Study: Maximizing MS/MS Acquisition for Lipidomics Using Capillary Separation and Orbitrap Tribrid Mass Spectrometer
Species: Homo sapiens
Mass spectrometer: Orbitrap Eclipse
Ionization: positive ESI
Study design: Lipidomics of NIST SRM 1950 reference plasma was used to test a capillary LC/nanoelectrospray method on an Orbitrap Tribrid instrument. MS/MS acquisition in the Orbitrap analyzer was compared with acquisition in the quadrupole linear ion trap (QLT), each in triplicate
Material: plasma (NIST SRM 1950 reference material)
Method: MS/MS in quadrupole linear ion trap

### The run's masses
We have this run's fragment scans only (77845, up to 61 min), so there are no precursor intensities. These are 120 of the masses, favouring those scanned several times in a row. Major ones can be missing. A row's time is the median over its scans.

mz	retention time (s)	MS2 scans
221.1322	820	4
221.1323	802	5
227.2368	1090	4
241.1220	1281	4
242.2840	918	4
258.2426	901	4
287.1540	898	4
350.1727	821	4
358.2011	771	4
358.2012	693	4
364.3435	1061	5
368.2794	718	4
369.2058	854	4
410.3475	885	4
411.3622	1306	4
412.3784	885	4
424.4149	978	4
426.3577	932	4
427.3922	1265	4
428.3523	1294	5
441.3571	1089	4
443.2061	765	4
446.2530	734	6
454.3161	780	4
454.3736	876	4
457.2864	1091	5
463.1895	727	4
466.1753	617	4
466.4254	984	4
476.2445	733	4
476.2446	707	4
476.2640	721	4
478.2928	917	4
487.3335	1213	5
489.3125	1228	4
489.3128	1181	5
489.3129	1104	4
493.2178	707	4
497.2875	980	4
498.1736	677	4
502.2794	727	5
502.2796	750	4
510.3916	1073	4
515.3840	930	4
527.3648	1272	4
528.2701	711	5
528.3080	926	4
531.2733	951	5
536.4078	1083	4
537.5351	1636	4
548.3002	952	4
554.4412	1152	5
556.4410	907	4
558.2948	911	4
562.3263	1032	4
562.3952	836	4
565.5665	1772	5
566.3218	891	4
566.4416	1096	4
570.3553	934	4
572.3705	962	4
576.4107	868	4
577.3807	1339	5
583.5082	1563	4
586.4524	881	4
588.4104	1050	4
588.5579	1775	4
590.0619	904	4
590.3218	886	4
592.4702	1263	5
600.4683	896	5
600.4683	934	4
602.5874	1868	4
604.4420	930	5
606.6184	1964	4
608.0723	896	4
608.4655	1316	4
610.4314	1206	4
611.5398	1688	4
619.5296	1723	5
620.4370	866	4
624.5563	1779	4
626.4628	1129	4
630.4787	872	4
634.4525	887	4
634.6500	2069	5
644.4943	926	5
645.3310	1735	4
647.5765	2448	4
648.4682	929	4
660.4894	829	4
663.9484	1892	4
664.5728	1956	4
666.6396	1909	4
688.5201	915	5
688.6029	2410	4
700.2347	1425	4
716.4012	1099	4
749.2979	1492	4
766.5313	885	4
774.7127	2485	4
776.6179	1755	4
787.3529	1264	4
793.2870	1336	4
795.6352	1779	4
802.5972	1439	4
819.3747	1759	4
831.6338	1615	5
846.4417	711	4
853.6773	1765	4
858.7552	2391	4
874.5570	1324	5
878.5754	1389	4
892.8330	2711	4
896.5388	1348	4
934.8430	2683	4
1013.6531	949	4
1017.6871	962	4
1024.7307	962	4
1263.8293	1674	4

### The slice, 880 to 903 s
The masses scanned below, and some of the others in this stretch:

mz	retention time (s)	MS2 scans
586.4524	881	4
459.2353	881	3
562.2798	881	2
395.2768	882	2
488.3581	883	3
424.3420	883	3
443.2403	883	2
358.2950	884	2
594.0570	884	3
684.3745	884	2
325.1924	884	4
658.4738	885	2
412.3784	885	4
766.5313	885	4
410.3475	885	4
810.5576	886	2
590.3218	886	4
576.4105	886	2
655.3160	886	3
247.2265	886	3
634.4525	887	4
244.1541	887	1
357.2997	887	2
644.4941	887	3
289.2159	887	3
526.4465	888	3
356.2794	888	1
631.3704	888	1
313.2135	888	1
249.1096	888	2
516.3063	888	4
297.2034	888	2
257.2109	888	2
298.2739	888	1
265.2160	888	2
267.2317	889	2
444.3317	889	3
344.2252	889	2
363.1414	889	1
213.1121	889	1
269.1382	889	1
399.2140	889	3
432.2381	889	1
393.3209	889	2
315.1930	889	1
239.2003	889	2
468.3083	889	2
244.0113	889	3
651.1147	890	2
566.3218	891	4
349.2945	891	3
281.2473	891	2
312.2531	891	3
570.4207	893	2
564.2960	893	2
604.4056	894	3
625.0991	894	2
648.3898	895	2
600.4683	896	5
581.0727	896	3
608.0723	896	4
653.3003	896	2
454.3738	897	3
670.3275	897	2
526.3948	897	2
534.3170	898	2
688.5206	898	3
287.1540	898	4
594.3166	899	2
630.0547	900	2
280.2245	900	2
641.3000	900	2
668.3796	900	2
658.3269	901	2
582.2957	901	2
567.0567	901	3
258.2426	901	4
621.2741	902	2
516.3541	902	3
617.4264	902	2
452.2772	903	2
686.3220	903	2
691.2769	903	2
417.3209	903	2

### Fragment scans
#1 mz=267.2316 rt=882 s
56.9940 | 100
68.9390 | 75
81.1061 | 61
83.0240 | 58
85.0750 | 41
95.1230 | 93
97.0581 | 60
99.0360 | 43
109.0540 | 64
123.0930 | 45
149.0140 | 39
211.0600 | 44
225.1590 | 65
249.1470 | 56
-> No confident formula. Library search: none.

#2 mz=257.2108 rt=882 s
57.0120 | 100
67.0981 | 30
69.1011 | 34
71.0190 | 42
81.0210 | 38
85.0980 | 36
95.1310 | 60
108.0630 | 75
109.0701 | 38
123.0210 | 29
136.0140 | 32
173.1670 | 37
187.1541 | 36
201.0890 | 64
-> Tentative composition C15H29O3+. This ion alone may not settle the call. Much of the strong signal is not assigned to this ion.

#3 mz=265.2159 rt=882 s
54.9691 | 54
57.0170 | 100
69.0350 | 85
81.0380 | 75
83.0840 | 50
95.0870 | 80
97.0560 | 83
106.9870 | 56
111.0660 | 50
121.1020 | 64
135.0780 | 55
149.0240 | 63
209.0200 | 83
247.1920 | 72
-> No confident formula. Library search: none.

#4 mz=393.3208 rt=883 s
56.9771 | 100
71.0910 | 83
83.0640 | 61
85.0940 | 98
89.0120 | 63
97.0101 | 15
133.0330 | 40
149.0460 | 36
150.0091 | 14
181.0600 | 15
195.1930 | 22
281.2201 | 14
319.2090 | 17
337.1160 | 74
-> No confident formula. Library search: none.

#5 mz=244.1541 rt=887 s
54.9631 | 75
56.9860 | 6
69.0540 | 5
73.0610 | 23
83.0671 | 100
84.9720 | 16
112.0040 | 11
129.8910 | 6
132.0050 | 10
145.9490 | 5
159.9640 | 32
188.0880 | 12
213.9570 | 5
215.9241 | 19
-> Tentative composition C12H22NO4+. This scan alone may not settle the call. Much of the strong signal is not assigned to this ion.

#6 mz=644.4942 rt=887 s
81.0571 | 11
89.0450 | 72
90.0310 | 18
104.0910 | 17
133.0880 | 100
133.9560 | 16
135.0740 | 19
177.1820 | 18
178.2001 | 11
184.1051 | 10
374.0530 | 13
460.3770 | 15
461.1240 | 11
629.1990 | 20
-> Composition C32H70NO11+; not identified further. This scan alone may not settle the call.

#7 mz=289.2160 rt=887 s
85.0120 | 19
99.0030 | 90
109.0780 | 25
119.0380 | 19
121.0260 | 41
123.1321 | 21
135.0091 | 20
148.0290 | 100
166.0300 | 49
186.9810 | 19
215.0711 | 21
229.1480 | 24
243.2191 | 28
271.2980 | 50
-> No confident formula. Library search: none.

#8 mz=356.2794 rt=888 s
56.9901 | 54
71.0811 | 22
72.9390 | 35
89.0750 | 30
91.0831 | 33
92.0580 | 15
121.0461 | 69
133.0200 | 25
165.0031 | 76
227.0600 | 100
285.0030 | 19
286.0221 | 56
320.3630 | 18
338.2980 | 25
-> Tentative composition C20H38NO4+. Much of the strong signal is not assigned to this ion.

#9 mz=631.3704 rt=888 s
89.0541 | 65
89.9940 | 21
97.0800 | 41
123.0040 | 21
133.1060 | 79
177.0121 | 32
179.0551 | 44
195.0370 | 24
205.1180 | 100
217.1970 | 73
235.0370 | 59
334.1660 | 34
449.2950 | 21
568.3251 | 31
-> No confident formula. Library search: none.

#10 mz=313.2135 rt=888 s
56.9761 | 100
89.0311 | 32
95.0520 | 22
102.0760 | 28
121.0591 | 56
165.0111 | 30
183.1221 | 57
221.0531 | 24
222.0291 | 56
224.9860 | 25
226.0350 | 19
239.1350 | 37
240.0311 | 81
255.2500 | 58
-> Tentative composition C19H30NaO2+. This ion alone may not settle the call. Much of the strong signal is not assigned to this ion.

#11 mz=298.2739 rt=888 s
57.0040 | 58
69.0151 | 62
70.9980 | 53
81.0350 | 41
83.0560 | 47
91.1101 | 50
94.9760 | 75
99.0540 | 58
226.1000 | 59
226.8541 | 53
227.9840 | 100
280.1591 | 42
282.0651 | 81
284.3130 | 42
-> Tentative composition C18H36NO2+. Much of the strong signal is not assigned to this ion.

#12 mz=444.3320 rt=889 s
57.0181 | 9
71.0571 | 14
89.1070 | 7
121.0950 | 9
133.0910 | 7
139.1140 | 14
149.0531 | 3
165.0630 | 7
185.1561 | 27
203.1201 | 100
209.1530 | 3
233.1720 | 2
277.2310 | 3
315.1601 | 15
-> Composition C24H46NO6+; not identified further. This scan alone may not settle the call. Much of the strong signal is not assigned to this ion.

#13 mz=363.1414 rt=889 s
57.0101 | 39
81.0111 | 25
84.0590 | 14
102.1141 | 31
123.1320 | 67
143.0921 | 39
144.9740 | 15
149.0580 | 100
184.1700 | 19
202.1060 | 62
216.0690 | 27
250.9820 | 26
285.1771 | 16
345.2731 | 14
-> No confident formula. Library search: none.

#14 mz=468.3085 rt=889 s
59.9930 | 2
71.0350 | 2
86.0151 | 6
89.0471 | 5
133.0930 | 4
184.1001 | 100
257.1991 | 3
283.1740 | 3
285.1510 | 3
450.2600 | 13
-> Composition C22H47NO7P+; not identified further. (p = 0.98) Class: Glycerophospholipids. This scan alone may not settle the call.

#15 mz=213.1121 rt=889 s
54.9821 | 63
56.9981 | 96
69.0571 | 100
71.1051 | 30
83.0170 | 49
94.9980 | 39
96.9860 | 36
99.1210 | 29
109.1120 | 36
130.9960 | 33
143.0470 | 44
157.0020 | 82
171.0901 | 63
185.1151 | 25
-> No confident formula. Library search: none.

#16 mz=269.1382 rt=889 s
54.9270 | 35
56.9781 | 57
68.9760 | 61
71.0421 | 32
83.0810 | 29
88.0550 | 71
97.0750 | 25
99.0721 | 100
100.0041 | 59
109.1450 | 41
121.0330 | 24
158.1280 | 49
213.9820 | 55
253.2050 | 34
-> No confident formula. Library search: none.

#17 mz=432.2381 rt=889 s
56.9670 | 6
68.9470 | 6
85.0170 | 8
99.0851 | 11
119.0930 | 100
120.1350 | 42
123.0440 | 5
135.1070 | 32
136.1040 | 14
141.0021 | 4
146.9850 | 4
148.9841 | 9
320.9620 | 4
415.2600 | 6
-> Tentative composition C24H34NO6+. (p = 0.57).
Fragment ions:
m/z 123.0440 C7H7O2+

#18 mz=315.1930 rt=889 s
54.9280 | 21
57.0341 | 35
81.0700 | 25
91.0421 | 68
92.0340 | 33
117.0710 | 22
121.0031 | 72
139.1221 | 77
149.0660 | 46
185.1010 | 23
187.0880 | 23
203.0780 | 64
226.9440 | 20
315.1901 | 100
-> No confident formula. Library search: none.

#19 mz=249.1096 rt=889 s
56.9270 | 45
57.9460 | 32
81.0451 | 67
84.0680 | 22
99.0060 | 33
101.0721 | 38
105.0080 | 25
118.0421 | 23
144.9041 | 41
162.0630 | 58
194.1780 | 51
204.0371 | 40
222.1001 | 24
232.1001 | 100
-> Composition C12H18NaO4+; not identified further. This ion alone may not settle the call. Much of the strong signal is not assigned to this ion.

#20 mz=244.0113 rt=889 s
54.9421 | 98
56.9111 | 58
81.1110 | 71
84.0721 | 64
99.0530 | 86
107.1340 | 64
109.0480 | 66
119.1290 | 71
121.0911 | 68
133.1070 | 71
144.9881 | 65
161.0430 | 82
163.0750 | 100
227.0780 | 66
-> No confident formula. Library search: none.

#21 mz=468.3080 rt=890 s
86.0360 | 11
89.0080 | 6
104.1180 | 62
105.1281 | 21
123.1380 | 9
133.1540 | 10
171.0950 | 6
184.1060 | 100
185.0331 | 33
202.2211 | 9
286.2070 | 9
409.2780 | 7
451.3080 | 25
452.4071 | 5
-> Tentative composition C22H47NO7P+. This scan alone may not settle the call. Much of the strong signal is not assigned to this ion.

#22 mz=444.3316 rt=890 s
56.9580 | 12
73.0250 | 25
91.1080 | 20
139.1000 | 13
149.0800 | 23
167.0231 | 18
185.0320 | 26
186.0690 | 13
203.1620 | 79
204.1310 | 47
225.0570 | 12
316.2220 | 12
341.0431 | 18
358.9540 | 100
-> Composition C24H46NO6+; not identified further. This scan alone may not settle the call. Much of the strong signal is not assigned to this ion.

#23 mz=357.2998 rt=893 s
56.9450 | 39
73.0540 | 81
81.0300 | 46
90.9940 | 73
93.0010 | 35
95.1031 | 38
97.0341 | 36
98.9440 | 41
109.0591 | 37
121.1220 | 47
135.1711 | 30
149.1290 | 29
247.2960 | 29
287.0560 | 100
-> Tentative composition C21H41O4+. This scan alone may not settle the call. Much of the strong signal is not assigned to this ion.

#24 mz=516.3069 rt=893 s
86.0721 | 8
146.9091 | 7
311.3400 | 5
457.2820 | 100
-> Tentative composition C24H48NNaO7P+. This scan alone may not settle the call. Much of the strong signal is not assigned to this ion.

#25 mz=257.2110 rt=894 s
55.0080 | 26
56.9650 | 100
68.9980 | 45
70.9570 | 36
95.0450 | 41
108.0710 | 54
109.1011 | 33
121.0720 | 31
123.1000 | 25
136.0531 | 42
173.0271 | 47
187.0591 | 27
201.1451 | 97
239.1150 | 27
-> No confident formula. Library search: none.

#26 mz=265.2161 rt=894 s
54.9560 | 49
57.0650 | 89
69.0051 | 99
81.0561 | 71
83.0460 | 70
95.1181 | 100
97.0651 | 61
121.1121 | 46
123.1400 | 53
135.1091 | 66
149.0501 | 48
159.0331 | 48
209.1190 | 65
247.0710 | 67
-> No confident formula. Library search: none.

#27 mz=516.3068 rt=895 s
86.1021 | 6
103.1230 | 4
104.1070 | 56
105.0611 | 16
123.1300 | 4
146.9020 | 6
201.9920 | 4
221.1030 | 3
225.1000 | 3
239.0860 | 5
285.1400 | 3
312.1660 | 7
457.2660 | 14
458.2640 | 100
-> Likely the lipid LPC 16:1 (C24H48NO7P, [M+Na]+). (p = 0.72).
Fragment ions:
m/z 457.2660 C22H43NaO6P+ (loss of C2H5NO)
m/z 104.1070 C5H14NO+

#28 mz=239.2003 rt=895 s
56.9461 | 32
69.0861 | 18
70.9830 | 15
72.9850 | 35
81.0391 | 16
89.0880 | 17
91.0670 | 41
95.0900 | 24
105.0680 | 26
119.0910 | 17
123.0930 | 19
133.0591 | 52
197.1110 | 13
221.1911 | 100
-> Tentative composition C15H27O2+.

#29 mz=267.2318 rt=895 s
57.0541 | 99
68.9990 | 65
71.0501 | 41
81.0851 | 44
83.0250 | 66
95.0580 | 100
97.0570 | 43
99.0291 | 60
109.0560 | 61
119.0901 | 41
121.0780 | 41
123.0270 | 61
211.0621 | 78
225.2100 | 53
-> Tentative composition C17H31O2+. Much of the strong signal is not assigned to this ion.

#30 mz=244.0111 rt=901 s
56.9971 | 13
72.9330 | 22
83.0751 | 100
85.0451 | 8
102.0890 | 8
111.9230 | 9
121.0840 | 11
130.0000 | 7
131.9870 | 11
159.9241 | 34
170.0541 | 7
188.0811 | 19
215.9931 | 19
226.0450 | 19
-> No confident formula. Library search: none.

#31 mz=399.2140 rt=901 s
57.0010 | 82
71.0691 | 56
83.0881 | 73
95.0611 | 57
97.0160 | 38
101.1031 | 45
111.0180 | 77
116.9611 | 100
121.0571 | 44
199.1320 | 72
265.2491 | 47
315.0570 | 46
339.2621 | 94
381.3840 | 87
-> No confident formula. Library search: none.

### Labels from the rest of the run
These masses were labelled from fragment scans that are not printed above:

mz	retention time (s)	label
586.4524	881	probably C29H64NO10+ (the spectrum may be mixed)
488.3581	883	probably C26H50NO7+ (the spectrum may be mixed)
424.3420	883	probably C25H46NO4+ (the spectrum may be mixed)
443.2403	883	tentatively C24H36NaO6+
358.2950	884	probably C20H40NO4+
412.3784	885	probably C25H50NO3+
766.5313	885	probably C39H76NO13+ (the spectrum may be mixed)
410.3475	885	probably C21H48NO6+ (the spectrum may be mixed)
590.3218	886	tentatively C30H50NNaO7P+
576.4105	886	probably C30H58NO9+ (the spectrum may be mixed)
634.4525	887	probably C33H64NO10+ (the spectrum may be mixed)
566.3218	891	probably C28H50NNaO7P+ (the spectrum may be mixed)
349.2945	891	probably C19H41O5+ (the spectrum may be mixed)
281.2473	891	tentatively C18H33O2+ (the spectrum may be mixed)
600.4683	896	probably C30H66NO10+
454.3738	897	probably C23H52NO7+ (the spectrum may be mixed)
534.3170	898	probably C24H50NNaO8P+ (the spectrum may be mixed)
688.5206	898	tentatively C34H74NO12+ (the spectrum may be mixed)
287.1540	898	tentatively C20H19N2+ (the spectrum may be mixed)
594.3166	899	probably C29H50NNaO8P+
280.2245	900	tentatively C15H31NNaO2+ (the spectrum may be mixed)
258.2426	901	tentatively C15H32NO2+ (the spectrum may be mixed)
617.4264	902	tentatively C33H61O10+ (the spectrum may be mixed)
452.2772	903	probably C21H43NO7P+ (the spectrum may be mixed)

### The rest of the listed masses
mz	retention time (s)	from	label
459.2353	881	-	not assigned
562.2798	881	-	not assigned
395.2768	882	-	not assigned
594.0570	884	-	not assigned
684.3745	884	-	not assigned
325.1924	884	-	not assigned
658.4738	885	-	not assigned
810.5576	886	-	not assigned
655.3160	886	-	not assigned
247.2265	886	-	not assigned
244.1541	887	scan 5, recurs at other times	tentatively C12H22NO4+ (the spectrum may be mixed) (perhaps background, or a peak's tail)
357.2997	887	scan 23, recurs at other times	tentatively C21H41O4+ (the spectrum may be mixed) (perhaps background, or a peak's tail)
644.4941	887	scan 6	probably C32H70NO11+
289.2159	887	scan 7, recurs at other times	not assigned (perhaps background, or a peak's tail)
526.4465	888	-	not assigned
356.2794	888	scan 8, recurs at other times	tentatively C20H38NO4+ (the spectrum may be mixed) (perhaps background, or a peak's tail)
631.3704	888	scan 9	not assigned
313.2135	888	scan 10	tentatively C19H30NaO2+ (the spectrum may be mixed)
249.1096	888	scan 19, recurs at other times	probably C12H18NaO4+ (the spectrum may be mixed) (perhaps background, or a peak's tail)
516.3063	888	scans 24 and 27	likely LPC 16:1, C24H48NO7P [M+Na]+
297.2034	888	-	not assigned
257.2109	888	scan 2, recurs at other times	tentatively C15H29O3+ (the spectrum may be mixed) (perhaps background, or a peak's tail)
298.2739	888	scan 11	tentatively C18H36NO2+ (the spectrum may be mixed)
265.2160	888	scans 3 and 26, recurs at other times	not assigned (perhaps background, or a peak's tail)
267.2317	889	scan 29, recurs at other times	tentatively C17H31O2+ (the spectrum may be mixed) (perhaps background, or a peak's tail)
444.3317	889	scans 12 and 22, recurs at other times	probably C24H46NO6+ (the spectrum may be mixed) (perhaps background, or a peak's tail)
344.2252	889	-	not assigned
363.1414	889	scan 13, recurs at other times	not assigned (perhaps background, or a peak's tail)
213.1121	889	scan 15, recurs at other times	not assigned (perhaps background, or a peak's tail)
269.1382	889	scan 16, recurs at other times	not assigned (perhaps background, or a peak's tail)
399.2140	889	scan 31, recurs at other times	not assigned (perhaps background, or a peak's tail)
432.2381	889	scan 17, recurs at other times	tentatively C24H34NO6+ (perhaps background, or a peak's tail)
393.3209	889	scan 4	not assigned
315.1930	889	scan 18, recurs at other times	not assigned (perhaps background, or a peak's tail)
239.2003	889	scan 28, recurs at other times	tentatively C15H27O2+ (perhaps background, or a peak's tail)
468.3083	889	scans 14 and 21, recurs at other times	probably C22H47NO7P+ (perhaps background, or a peak's tail)
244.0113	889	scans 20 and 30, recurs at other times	not assigned (perhaps background, or a peak's tail)
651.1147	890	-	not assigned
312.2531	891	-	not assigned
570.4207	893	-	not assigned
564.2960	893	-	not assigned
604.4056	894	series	likely a PEG-type polymer or detergent, one of a series 44.026 Da apart in neutral mass
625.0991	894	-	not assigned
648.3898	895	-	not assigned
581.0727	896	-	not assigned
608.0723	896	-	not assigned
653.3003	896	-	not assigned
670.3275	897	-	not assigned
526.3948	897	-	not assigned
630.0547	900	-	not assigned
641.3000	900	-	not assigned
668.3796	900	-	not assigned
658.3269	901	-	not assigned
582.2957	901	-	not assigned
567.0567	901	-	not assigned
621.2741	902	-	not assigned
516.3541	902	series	likely a PEG-type polymer or detergent, one of a series 44.026 Da apart in neutral mass
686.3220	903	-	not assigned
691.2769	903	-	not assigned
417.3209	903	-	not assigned